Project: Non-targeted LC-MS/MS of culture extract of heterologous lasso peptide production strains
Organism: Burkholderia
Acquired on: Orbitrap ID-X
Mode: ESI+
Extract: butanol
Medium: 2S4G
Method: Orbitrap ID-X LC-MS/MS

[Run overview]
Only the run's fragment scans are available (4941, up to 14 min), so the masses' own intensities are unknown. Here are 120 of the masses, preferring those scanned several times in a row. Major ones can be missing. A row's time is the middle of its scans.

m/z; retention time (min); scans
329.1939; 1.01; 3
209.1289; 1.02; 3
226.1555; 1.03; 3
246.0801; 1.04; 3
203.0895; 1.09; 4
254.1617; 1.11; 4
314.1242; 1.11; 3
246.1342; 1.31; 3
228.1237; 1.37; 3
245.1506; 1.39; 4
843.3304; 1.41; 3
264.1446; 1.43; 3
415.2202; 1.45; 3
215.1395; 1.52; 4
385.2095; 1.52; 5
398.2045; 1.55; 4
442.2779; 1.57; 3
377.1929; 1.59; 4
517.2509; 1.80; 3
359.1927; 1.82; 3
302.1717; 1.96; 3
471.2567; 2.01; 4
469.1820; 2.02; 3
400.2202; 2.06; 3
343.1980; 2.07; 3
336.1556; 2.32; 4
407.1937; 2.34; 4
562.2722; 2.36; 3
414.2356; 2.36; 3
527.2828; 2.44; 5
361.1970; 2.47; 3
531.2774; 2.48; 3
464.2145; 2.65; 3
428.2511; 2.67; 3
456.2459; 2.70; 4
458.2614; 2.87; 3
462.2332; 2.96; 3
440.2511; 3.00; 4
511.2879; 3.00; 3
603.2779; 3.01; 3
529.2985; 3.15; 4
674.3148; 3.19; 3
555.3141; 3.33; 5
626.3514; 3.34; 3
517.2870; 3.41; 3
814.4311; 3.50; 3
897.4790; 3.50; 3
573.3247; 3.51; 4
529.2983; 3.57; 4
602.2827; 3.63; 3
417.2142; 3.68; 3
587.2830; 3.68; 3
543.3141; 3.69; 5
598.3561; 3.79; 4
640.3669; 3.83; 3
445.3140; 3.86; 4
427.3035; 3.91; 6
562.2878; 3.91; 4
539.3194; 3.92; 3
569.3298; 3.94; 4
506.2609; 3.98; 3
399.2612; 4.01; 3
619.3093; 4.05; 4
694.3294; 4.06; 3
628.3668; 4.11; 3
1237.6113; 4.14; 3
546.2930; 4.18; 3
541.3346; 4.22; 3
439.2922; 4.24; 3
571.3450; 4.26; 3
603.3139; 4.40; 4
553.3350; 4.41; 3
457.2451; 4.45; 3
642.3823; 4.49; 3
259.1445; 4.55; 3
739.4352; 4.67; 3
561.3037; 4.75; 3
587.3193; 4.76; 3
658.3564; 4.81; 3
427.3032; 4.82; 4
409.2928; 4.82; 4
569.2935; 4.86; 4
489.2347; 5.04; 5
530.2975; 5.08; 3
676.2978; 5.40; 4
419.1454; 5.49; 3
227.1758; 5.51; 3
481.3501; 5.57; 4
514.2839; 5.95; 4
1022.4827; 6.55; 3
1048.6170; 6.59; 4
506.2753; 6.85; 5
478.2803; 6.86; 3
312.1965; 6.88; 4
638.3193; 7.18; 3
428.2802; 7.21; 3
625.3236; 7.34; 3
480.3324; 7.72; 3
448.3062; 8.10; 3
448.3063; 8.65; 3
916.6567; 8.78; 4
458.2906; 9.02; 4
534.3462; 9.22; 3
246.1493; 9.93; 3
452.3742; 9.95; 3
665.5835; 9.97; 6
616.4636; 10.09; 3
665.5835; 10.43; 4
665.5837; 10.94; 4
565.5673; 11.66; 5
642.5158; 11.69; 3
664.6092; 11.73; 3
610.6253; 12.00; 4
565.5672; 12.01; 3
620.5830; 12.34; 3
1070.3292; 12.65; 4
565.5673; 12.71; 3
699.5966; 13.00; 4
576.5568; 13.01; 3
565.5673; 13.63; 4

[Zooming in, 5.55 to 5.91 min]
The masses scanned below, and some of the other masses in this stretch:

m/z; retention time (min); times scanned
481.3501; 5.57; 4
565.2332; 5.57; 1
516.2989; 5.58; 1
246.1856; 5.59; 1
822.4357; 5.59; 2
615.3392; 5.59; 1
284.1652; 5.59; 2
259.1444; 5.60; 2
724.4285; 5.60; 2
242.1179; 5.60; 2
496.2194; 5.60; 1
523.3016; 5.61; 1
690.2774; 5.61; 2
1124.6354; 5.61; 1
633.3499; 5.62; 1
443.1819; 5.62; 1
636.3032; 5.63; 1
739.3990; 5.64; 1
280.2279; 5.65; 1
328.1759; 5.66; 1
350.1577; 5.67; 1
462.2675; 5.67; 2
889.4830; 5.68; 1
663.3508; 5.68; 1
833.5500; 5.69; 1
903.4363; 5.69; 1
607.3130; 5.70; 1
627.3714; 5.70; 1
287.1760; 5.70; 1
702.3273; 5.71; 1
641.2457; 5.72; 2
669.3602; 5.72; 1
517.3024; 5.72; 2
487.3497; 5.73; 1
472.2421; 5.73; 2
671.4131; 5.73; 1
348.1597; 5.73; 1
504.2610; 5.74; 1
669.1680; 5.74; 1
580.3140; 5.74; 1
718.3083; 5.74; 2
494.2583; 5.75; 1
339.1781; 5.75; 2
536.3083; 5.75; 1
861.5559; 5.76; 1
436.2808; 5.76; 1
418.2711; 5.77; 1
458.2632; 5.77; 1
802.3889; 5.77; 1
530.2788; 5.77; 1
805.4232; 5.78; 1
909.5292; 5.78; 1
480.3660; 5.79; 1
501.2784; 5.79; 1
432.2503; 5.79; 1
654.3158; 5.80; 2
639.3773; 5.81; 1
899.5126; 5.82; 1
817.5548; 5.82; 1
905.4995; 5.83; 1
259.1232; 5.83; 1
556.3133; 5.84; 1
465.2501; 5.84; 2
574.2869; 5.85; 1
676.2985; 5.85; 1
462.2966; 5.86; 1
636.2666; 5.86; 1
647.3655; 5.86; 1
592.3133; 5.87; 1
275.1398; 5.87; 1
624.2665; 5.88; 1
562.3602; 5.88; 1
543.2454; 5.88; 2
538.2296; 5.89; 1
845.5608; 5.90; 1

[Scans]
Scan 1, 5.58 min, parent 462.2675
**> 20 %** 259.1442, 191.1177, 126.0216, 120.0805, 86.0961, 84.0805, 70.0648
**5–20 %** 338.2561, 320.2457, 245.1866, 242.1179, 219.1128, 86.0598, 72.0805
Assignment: Fragments with one fitting formula: 120.0805 C8H10N+, 86.0961 C5H12N+, 86.0598 C4H8NO+, 84.0805 C5H10N+, 72.0805 C4H10N+, 70.0648 C4H8N+. Formula: undetermined. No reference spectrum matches.

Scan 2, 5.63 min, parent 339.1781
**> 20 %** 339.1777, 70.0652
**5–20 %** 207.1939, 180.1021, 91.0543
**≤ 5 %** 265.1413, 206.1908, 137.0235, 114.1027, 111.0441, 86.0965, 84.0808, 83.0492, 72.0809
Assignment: Fragments with one fitting formula: 114.1027 C5H12N3+, 111.0441 C6H7O2+, 91.0543 C7H7+, 86.0965 C5H12N+, 84.0808 C5H10N+, 83.0492 C5H7O+, 72.0809 C4H10N+, 70.0652 C4H8N+. Formula: undetermined. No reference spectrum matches.

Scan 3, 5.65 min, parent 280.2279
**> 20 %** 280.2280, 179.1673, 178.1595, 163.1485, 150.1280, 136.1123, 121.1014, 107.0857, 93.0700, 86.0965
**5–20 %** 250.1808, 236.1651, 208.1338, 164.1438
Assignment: Tentative composition C17H30NO2+. Estimated probability 0.78.
Peak formulas, by exact mass: 280.2280: C17H30NO2+ (precursor) | 250.1808: C15H24NO2+ (loss of C2H6) | 236.1651: C14H22NO2+ (loss of C3H8) | 208.1338: C12H18NO2+ (loss of C5H12) | 178.1595: C12H20N+ | 164.1438: C11H18N+ | 163.1485: C12H19+ | 150.1280: C10H16N+ | 136.1123: C9H14N+ | 121.1014: C9H13+ | 107.0857: C8H11+ | 93.0700: C7H9+ | 86.0965: C5H12N+

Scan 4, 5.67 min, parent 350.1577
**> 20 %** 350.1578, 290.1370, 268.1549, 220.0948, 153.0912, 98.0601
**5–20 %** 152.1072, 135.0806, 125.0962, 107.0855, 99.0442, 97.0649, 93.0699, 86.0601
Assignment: Tentative composition C16H25NNaO6+. Estimated probability 0.54.
Ranked candidates for C16H25NO6 [M+Na]+: CC(=O)OC(C)C=CC(=O)NC1CC(C)C(CC(=O)O)OC1C (in silico), p=0.08 | CC(=O)OCC=C(C)C(=O)NC1OC(CC(=O)O)C(C)CC1C (in silico), p=0.03 | none of these, p=0.89
Peak formulas, by exact mass: 350.1578: C16H25NNaO6+ (precursor) | 290.1370: C14H21NNaO4+ (loss of C2H4O2) | 268.1549: C14H22NO4+ (loss of C2H3NaO2) | 220.0948: C10H15NNaO3+ | 153.0912: C9H13O2+ | 152.1072: C9H14NO+ | 135.0806: C9H11O+ | 125.0962: C8H13O+ | 107.0855: C8H11+ | 99.0442: C5H7O2+ | 98.0601: C5H8NO+ | 97.0649: C6H9O+ | 93.0699: C7H9+ | 86.0601: C4H8NO+

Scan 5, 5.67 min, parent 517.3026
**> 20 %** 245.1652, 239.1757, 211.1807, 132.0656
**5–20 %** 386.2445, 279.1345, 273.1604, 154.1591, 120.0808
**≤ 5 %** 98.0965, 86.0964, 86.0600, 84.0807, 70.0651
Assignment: Fragments with one fitting formula: 154.1591 C10H20N+, 132.0656 C5H10NO3+, 120.0808 C8H10N+. Tentative formulas, best first: C27H41N4O6+ 0.36. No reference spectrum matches.

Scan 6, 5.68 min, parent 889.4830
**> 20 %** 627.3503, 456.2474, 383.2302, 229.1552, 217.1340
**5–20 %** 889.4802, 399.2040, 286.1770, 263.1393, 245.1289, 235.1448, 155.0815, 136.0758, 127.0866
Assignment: Tentatively CCC(C)C(NC(=O)C1CCCN1C(=O)CNC(=O)C1CCCN1C(=O)C(Cc1ccccc1)NC(=O)C1CCCN1C(=O)C(Cc1ccc(O)cc1)NC(=O)C(N)C(C)C)C(=O)O or a related isomer (C46H64N8O10, [M+H]+). Estimated probability 0.51. Likely class: Carboxylic acids and derivatives.
Ranked candidates for C46H64N8O10 [M+H]+: CCC(C)C(NC(=O)C1CCCN1C(=O)CNC(=O)C1CCCN1C(=O)C(Cc1ccccc1)NC(=O)C1CCCN1C(=O)C(Cc1ccc(O)cc1)NC(=O)C(N)C(C)C)C(=O)O, p=0.37 | CCC(C)C(NC(=O)C1CCCN1C(=O)CNC(=O)C1CCCN1C(=O)C(Cc1ccccc1)NC(=O)C1CCCN1C(=O)C(NC(=O)C(N)Cc1ccc(O)cc1)C(C)C)C(=O)O (in silico), p=0.03 | none of these, p=0.60
Peak formulas, by exact mass: 889.4802: C46H65N8O10+ (precursor) | 627.3503: C32H47N6O7+ | 263.1393: C14H19N2O3+ | 245.1289: C14H17N2O2+ | 235.1448: C13H19N2O2+ | 229.1552: C11H21N2O3+ | 217.1340: C13H17N2O+ | 155.0815: C7H11N2O2+ | 136.0758: C8H10NO+ | 127.0866: C6H11N2O+

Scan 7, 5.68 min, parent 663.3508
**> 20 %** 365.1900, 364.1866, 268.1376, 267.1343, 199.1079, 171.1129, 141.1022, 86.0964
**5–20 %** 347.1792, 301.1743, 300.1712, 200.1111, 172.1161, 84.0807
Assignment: Tentative composition C35H47N6O7+. Estimated probability 0.51.
Peak formulas, by exact mass: 365.1900: C27H25O+ | 364.1866: C18H26N3O5+ | 347.1792: C27H23+ | 300.1712: C17H22N3O2+ | 267.1343: C13H19N2O4+ | 199.1079: C9H15N2O3+ | 171.1129: C8H15N2O2+ | 141.1022: C7H13N2O+ | 86.0964: C5H12N+ | 84.0807: C5H10N+

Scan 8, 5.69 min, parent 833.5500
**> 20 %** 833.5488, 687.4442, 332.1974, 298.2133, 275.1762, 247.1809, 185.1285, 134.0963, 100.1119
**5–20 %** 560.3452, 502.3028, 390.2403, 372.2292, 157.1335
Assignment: Fragments with one fitting formula: 157.1335 C8H17N2O+, 134.0963 C9H12N+, 100.1119 C6H14N+. Formula: undetermined. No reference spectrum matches.

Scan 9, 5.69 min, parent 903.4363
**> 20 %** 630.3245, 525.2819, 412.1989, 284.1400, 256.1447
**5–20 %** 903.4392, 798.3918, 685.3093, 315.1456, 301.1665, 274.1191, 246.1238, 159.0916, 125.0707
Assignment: Fragments with one fitting formula: 159.0916 C10H11N2+, 125.0707 C6H9N2O+. Formula: undetermined. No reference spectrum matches.

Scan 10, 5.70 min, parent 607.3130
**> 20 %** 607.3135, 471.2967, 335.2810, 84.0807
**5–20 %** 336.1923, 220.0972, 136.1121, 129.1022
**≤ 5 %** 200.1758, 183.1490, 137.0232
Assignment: Fragments with one fitting formula: 136.1121 C9H14N+, 129.1022 C6H13N2O+, 84.0807 C5H10N+. Tentative formulas, best first: C33H43N4O7+ 0.17. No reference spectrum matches.

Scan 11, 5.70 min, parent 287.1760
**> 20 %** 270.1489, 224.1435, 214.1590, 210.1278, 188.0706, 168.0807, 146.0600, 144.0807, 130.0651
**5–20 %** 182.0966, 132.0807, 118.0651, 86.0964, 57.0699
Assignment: Tentatively CCCCCC1NC(C(=O)O)Cc2c1[nH]c1ccccc21 or a related isomer (C17H22N2O2, [M+H]+). Estimated probability 0.51.
Ranked candidates for C17H22N2O2 [M+H]+: CCCCCC1NC(C(=O)O)Cc2c1[nH]c1ccccc21, p=0.39 | none of these, p=0.61
Peak formulas, by exact mass: 270.1489: C17H20NO2+ (loss of NH3) | 224.1435: C16H18N+ (loss of CH5NO2) | 214.1590: C15H20N+ (loss of C2H3NO2) | 210.1278: C15H16N+ (loss of C2H7NO2) | 188.0706: C11H10NO2+ (loss of C6H13N) | 182.0966: C13H12N+ | 168.0807: C12H10N+ | 146.0600: C9H8NO+ | 144.0807: C10H10N+ | 132.0807: C9H10N+ | 130.0651: C9H8N+ | 118.0651: C8H8N+ | 86.0964: C5H12N+ | 57.0699: C4H9+

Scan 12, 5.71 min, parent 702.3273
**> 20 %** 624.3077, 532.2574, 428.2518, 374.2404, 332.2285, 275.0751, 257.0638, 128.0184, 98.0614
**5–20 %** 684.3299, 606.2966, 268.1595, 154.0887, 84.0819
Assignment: Formula: undetermined. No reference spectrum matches.

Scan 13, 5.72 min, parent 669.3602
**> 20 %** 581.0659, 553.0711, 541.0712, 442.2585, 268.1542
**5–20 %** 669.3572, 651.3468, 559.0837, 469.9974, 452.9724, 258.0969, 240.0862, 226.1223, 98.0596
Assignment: Formula: undetermined. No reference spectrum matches.

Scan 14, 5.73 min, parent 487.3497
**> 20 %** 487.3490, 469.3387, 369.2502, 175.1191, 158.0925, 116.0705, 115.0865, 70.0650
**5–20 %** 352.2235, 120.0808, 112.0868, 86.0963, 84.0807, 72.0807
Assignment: Ion C24H47N4O6+, likely [M+H]+ of C24H46N4O6; structure open. Estimated probability 0.97. Likely class: Carboxylic acids and derivatives.
Peak formulas, by exact mass: 487.3490: C24H47N4O6+ (precursor) | 469.3387: C24H45N4O5+ (loss of H2O) | 369.2502: C18H33N4O4+ | 352.2235: C20H32O5+• | 175.1191: C6H15N4O2+ | 158.0925: C6H12N3O2+ | 120.0808: C8H10N+ | 116.0705: C5H10NO2+ | 115.0865: C5H11N2O+ | 112.0868: C5H10N3+ | 86.0963: C5H12N+ | 84.0807: C5H10N+ | 72.0807: C4H10N+ | 70.0650: C4H8N+

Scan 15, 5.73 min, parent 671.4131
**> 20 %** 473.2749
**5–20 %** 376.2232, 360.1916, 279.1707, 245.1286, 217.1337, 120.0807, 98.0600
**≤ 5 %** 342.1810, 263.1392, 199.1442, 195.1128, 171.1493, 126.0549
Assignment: Ion C35H55N6O7+, likely [M+H]+ of C35H54N6O7; structure open. Estimated probability 1.00. Likely class: Polypeptides.
Ranked candidates for C35H54N6O7 [M+H]+: CC(C)CC(NC(=O)C(Cc1ccccc1)NC(=O)C1CCCN1C(=O)C1CCCN1C(=O)C(NC(=O)C(N)C(C)C)C(C)C)C(=O)O, p=0.47 | CCC(C)C(NC(=O)C(Cc1ccccc1)NC(=O)C1CCCN1C(=O)C1CCCN1C(=O)C(NC(=O)C(N)C(C)C)C(C)C)C(=O)O (in silico), p=0.03 | none of these, p=0.50
Peak formulas, by exact mass: 473.2749: C25H37N4O5+ | 376.2232: C20H30N3O4+ | 360.1916: C19H26N3O4+ | 342.1810: C19H24N3O3+ | 279.1707: C15H23N2O3+ | 245.1286: C14H17N2O2+ | 217.1337: C13H17N2O+ | 126.0549: C6H8NO2+ | 120.0807: C8H10N+ | 98.0600: C5H8NO+

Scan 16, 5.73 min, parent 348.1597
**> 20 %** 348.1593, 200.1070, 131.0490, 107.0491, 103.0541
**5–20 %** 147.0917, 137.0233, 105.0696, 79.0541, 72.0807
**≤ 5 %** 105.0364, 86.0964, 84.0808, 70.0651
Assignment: The ion is best explained as C22H22NO3+.
Peak formulas, by exact mass: 348.1593: C22H22NO3+ (precursor) | 200.1070: C13H14NO+ | 137.0233: C7H5O3+ | 131.0490: C9H7O+ | 107.0491: C7H7O+ | 105.0696: C8H9+ | 103.0541: C8H7+ | 86.0964: C5H12N+ | 84.0808: C5H10N+ | 79.0541: C6H7+ | 72.0807: C4H10N+ | 70.0651: C4H8N+

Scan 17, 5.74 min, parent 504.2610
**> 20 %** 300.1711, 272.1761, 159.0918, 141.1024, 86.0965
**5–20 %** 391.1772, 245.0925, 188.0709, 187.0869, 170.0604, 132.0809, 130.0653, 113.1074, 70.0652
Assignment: Tentatively CCC(C)C(N)C(=O)NC(Cc1c[nH]c2ccccc12)C(=O)NC(Cc1c[nH]c2ccccc12)C(=O)O or a related isomer (C28H33N5O4, [M+H]+). Estimated probability 0.52. Likely class: Polypeptides.
Ranked candidates for C28H33N5O4 [M+H]+: CCC(C)C(N)C(=O)NC(Cc1c[nH]c2ccccc12)C(=O)NC(Cc1c[nH]c2ccccc12)C(=O)O, p=0.42 | none of these, p=0.58
Peak formulas, by exact mass: 391.1772: C22H23N4O3+ | 300.1711: C17H22N3O2+ | 272.1761: C16H22N3O+ | 245.0925: C13H13N2O3+ | 188.0709: C11H10NO2+ | 187.0869: C11H11N2O+ | 170.0604: C11H8NO+ | 159.0918: C10H11N2+ | 141.1024: C7H13N2O+ | 132.0809: C9H10N+ | 130.0653: C9H8N+ | 113.1074: C6H13N2+ | 86.0965: C5H12N+ | 70.0652: C4H8N+

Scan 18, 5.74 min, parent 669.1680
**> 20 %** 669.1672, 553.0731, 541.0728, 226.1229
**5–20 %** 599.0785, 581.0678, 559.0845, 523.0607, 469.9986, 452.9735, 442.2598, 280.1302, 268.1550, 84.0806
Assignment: Fragments with one fitting formula: 84.0806 C5H10N+. Tentative formulas, best first: C30H29N4O14+ 0.15. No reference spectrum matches.

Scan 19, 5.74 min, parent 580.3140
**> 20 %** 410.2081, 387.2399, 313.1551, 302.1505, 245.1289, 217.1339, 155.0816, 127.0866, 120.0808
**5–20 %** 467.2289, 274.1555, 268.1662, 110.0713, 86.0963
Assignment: Ion C31H42N5O6+, likely [M+H]+ of C31H41N5O6; structure open. Estimated probability 1.00. Likely class: Polypeptides.
Peak formulas, by exact mass: 467.2289: C25H31N4O5+ | 410.2081: C23H28N3O4+ | 387.2399: C21H31N4O3+ | 313.1551: C18H21N2O3+ | 302.1505: C16H20N3O3+ | 274.1555: C15H20N3O2+ | 268.1662: C13H22N3O3+ | 245.1289: C14H17N2O2+ | 217.1339: C13H17N2O+ | 155.0816: C7H11N2O2+ | 127.0866: C6H11N2O+ | 120.0808: C8H10N+ | 110.0713: C5H8N3+ | 86.0963: C5H12N+

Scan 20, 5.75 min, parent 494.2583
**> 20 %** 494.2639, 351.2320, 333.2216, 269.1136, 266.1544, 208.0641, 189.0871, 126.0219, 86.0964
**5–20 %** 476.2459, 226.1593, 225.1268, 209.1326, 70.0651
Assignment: Fragments with one fitting formula: 86.0964 C5H12N+, 70.0651 C4H8N+. Formula: undetermined. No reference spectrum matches.

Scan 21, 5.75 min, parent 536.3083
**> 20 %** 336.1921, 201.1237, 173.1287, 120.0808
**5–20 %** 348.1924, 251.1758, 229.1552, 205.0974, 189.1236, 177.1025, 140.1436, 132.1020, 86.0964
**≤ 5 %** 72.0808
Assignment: Ion C26H42N5O7+, likely [M+H]+ of C26H41N5O7; structure open. Estimated probability 0.98. Likely class: Polypeptides.
Peak formulas, by exact mass: 348.1924: C18H26N3O4+ | 336.1921: C17H26N3O4+ | 251.1758: C14H23N2O2+ | 229.1552: C11H21N2O3+ | 205.0974: C11H13N2O2+ | 201.1237: C9H17N2O3+ | 189.1236: C8H17N2O3+ | 177.1025: C10H13N2O+ | 173.1287: C8H17N2O2+ | 140.1436: C9H18N+ | 132.1020: C6H14NO2+ | 120.0808: C8H10N+ | 86.0964: C5H12N+ | 72.0808: C4H10N+

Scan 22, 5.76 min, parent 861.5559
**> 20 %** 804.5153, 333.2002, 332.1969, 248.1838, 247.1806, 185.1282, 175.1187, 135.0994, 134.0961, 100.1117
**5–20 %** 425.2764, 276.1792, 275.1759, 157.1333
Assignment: Fragments with one fitting formula: 157.1333 C8H17N2O+, 134.0961 C9H12N+, 100.1117 C6H14N+. Formula: undetermined. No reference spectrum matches.

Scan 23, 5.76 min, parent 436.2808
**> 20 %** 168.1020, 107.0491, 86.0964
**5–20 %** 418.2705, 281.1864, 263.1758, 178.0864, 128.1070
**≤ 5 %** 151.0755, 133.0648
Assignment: Ion C23H38N3O5+, likely [M+H]+ of C23H37N3O5; structure open. Estimated probability 1.00. Likely class: Carboxylic acids and derivatives.
Peak formulas, by exact mass: 418.2705: C23H36N3O4+ (loss of H2O) | 281.1864: C15H25N2O3+ | 263.1758: C15H23N2O2+ | 178.0864: C10H12NO2+ | 168.1020: C9H14NO2+ | 133.0648: C9H9O+ | 128.1070: C7H14NO+ | 107.0491: C7H7O+ | 86.0964: C5H12N+

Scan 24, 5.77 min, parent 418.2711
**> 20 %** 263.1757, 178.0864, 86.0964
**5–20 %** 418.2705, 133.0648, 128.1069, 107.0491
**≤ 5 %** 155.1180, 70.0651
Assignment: Appears at about the same time as scan 23, and the two masses fit one molecule, C23H37N3O5, as [M+H]+ there and [M+H-H2O]+ here. So this ion is probably C23H36N3O4+.
Peak formulas, by exact mass: 418.2705: C23H36N3O4+ (precursor) | 263.1757: C15H23N2O2+ | 178.0864: C10H12NO2+ | 133.0648: C9H9O+ | 128.1069: C7H14NO+ | 107.0491: C7H7O+ | 86.0964: C5H12N+

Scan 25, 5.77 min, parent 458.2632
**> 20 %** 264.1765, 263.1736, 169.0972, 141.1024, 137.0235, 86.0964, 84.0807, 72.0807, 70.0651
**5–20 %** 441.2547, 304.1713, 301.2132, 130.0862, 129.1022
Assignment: Elutes with scan 23, and together they fit one molecule, C23H37N3O5, as [M+H]+ there and [M+Na]+ here. So this ion is probably C23H37N3NaO5+.
Peak formulas, by exact mass: 263.1736: C13H24N2NaO2+ | 169.0972: C8H13N2O2+ | 141.1024: C7H13N2O+ | 137.0235: C7H5O3+ | 130.0862: C6H12NO2+ | 129.1022: C6H13N2O+ | 86.0964: C5H12N+ | 84.0807: C5H10N+ | 72.0807: C4H10N+ | 70.0651: C4H8N+

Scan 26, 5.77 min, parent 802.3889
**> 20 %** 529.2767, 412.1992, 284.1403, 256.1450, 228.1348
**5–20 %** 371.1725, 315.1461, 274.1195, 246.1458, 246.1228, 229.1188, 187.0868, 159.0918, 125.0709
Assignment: Ion C40H52N9O9+, likely [M+H]+ of C40H51N9O9; structure open. Estimated probability 0.97. Likely class: Carboxylic acids and derivatives.
Peak formulas, by exact mass: 529.2767: C26H37N6O6+ | 315.1461: C16H19N4O3+ | 284.1403: C16H18N3O2+ | 274.1195: C14H16N3O3+ | 256.1450: C15H18N3O+ | 229.1188: C10H17N2O4+ | 228.1348: C10H18N3O3+ | 187.0868: C11H11N2O+ | 159.0918: C10H11N2+ | 125.0709: C6H9N2O+

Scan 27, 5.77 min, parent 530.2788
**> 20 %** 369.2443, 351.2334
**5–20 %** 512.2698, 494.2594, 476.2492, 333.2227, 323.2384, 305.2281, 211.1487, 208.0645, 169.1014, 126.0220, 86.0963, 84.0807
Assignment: Ion C26H44NO8S+, likely [M+H]+ of C26H43NO8S; structure open. Estimated probability 0.96. Likely class: Steroids and steroid derivatives.
Peak formulas, by exact mass: 512.2698: C26H42NO7S+ (loss of H2O) | 351.2334: C24H31O2+ | 333.2227: C24H29O+ | 211.1487: C16H19+ | 208.0645: C7H14NO4S+ | 169.1014: C13H13+ | 126.0220: C2H8NO3S+ | 86.0963: C5H12N+ | 84.0807: C5H10N+

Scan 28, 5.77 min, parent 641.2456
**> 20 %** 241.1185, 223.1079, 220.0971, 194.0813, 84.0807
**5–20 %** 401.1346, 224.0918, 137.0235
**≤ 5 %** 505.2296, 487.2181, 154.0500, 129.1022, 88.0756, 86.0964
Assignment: Ion C31H37N4O11+, likely [M+H]+ of C31H36N4O11; structure open. Estimated probability 0.99. Likely class: Carboxylic acids and derivatives.
Ranked candidates for C31H36N4O11 [M+H]+: O=C(NCCCCC(NC(=O)c1cccc(O)c1O)C(=O)NCCC(O)CNC(=O)c1cccc(O)c1O)c1cccc(O)c1O (in silico), p=0.09 | O=C(NCCCCC(NC(=O)c1cccc(O)c1O)C(=O)NCCC(CO)NC(=O)c1cccc(O)c1O)c1cccc(O)c1O (in silico), p=0.04 | none of these, p=0.87
Peak formulas, by exact mass: 505.2296: C24H33N4O8+ | 401.1346: C20H21N2O7+ | 241.1185: C11H17N2O4+ | 224.0918: C11H14NO4+ | 223.1079: C11H15N2O3+ | 220.0971: C12H14NO3+ | 194.0813: C10H12NO3+ | 137.0235: C7H5O3+ | 84.0807: C5H10N+

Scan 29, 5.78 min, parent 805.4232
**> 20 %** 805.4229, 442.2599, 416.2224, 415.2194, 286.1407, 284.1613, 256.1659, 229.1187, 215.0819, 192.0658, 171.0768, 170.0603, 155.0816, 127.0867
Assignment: Tentative composition C39H58N8NaO9+. This ion alone may not settle the call. Estimated probability 0.73.
Peak formulas, by exact mass: 805.4229: C39H58N8NaO9+ (precursor) | 256.1659: C12H22N3O3+ | 229.1187: C10H17N2O4+ | 215.0819: C12H11N2O2+ | 192.0658: C10H10NO3+ | 171.0768: C7H11N2O3+ | 170.0603: C11H8NO+ | 155.0816: C7H11N2O2+ | 127.0867: C6H11N2O+

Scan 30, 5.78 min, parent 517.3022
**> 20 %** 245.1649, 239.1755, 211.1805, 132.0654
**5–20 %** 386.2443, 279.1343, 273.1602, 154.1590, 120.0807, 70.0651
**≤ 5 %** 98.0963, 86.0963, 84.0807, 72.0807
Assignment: Fragments with one fitting formula: 154.1590 C10H20N+, 132.0654 C5H10NO3+, 120.0807 C8H10N+, 70.0651 C4H8N+. Tentative formulas, best first: C27H41N4O6+ 0.33. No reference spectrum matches.

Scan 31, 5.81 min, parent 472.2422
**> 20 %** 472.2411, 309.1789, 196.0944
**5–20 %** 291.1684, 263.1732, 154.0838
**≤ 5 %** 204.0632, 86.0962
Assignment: Ion C23H35N3NaO6+, likely [M+Na]+ of C23H35N3O6; structure open. Estimated probability 0.99.
Peak formulas, by exact mass: 472.2411: C23H35N3NaO6+ (precursor) | 309.1789: C14H26N2NaO4+ | 291.1684: C14H24N2NaO3+ | 263.1732: C13H24N2NaO2+ | 196.0944: C8H15NNaO3+ | 154.0838: C6H13NNaO2+

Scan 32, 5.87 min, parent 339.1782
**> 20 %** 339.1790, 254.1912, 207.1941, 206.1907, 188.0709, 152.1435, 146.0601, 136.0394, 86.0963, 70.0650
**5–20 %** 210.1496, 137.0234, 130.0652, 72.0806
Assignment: Fragments with one fitting formula: 152.1435 C10H18N+, 130.0652 C9H8N+, 86.0963 C5H12N+, 72.0806 C4H10N+, 70.0650 C4H8N+. Formula: undetermined. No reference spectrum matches.

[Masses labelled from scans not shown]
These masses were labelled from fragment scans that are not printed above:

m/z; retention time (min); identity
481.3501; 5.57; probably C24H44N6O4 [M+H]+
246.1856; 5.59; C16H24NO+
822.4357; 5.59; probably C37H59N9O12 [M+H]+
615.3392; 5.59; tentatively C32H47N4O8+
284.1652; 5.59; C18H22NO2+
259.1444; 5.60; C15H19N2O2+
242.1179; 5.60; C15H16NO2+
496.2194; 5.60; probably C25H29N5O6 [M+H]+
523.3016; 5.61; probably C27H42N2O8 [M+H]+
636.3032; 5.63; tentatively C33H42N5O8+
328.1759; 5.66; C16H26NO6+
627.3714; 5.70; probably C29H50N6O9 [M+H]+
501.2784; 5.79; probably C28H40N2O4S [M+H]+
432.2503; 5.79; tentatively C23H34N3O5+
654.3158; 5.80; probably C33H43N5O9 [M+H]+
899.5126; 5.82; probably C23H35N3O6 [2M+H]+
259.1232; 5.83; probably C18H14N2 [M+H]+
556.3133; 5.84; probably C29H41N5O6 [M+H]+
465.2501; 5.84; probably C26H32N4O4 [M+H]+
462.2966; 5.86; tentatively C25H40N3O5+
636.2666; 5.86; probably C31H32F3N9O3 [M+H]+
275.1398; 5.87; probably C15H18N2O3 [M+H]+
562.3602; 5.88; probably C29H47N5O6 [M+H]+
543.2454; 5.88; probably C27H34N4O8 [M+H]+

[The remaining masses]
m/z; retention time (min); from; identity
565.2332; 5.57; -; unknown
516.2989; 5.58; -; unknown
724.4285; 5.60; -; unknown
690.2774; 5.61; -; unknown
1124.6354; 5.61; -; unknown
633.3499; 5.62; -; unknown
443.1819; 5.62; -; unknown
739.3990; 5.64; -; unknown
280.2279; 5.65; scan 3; tentatively C17H30NO2+
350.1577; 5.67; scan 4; tentatively C16H25NNaO6+
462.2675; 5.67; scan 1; unknown
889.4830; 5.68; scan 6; tentatively CCC(C)C(NC(=O)C1CCCN1C(=O)CNC(=O)C1CCCN1C(=O)C(Cc1ccccc1)NC(=O)C1CCCN1C(=O)C(Cc1ccc(O)cc1)NC(=O)C(N)C(C)C)C(=O)O or an isomer, C46H64N8O10 [M+H]+
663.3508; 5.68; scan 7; tentatively C35H47N6O7+
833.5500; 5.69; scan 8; unknown
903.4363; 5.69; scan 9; unknown
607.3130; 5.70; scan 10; unknown
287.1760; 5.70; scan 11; tentatively CCCCCC1NC(C(=O)O)Cc2c1[nH]c1ccccc21 or an isomer, C17H22N2O2 [M+H]+
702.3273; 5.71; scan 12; unknown
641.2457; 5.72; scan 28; probably C31H36N4O11 [M+H]+
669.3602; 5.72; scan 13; unknown
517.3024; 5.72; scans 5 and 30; unknown
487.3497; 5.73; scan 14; probably C24H46N4O6 [M+H]+
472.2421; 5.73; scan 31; probably C23H35N3O6 [M+Na]+
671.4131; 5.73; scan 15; probably C35H54N6O7 [M+H]+
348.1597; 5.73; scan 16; C22H22NO3+
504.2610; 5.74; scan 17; tentatively CCC(C)C(N)C(=O)NC(Cc1c[nH]c2ccccc12)C(=O)NC(Cc1c[nH]c2ccccc12)C(=O)O or an isomer, C28H33N5O4 [M+H]+
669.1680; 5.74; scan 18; unknown
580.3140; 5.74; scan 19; probably C31H41N5O6 [M+H]+
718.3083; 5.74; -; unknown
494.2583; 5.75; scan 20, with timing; probably [M+H-2H2O]+ of the molecule that gives 530.2788 (C26H43NO8S)
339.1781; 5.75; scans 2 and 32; unknown
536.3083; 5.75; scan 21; probably C26H41N5O7 [M+H]+
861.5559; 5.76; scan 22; unknown
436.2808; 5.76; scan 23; probably C23H37N3O5 [M+H]+
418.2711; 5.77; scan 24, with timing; probably [M+H-H2O]+ of the molecule that gives 436.2808 (C23H37N3O5)
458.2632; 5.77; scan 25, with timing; probably [M+Na]+ of the molecule that gives 436.2808 (C23H37N3O5)
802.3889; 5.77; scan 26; probably C40H51N9O9 [M+H]+
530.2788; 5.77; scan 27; probably C26H43NO8S [M+H]+
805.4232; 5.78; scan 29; tentatively C39H58N8NaO9+
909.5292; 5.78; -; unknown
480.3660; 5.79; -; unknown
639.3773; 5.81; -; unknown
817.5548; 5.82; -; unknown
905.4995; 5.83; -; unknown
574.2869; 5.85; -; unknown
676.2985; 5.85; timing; probably [M+Na]+ of the molecule that gives 654.3158 (C33H43N5O9)
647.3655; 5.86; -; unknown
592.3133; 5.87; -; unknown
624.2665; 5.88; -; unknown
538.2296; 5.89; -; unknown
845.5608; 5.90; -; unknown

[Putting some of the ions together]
- At 5.76 min, 3 masses probably come from one molecule, C23H37N3O5: 436.2808 [M+H]+, 458.2632 [M+Na]+ and 418.2711 [M+H-H2O]+.
- At 5.77 min, 2 masses probably come from one molecule, C26H43NO8S: 530.2788 [M+H]+ and 494.2583 [M+H-2H2O]+.
- At 5.80 min, 2 masses probably come from one molecule, C33H43N5O9: 654.3158 [M+H]+ and 676.2985 [M+Na]+.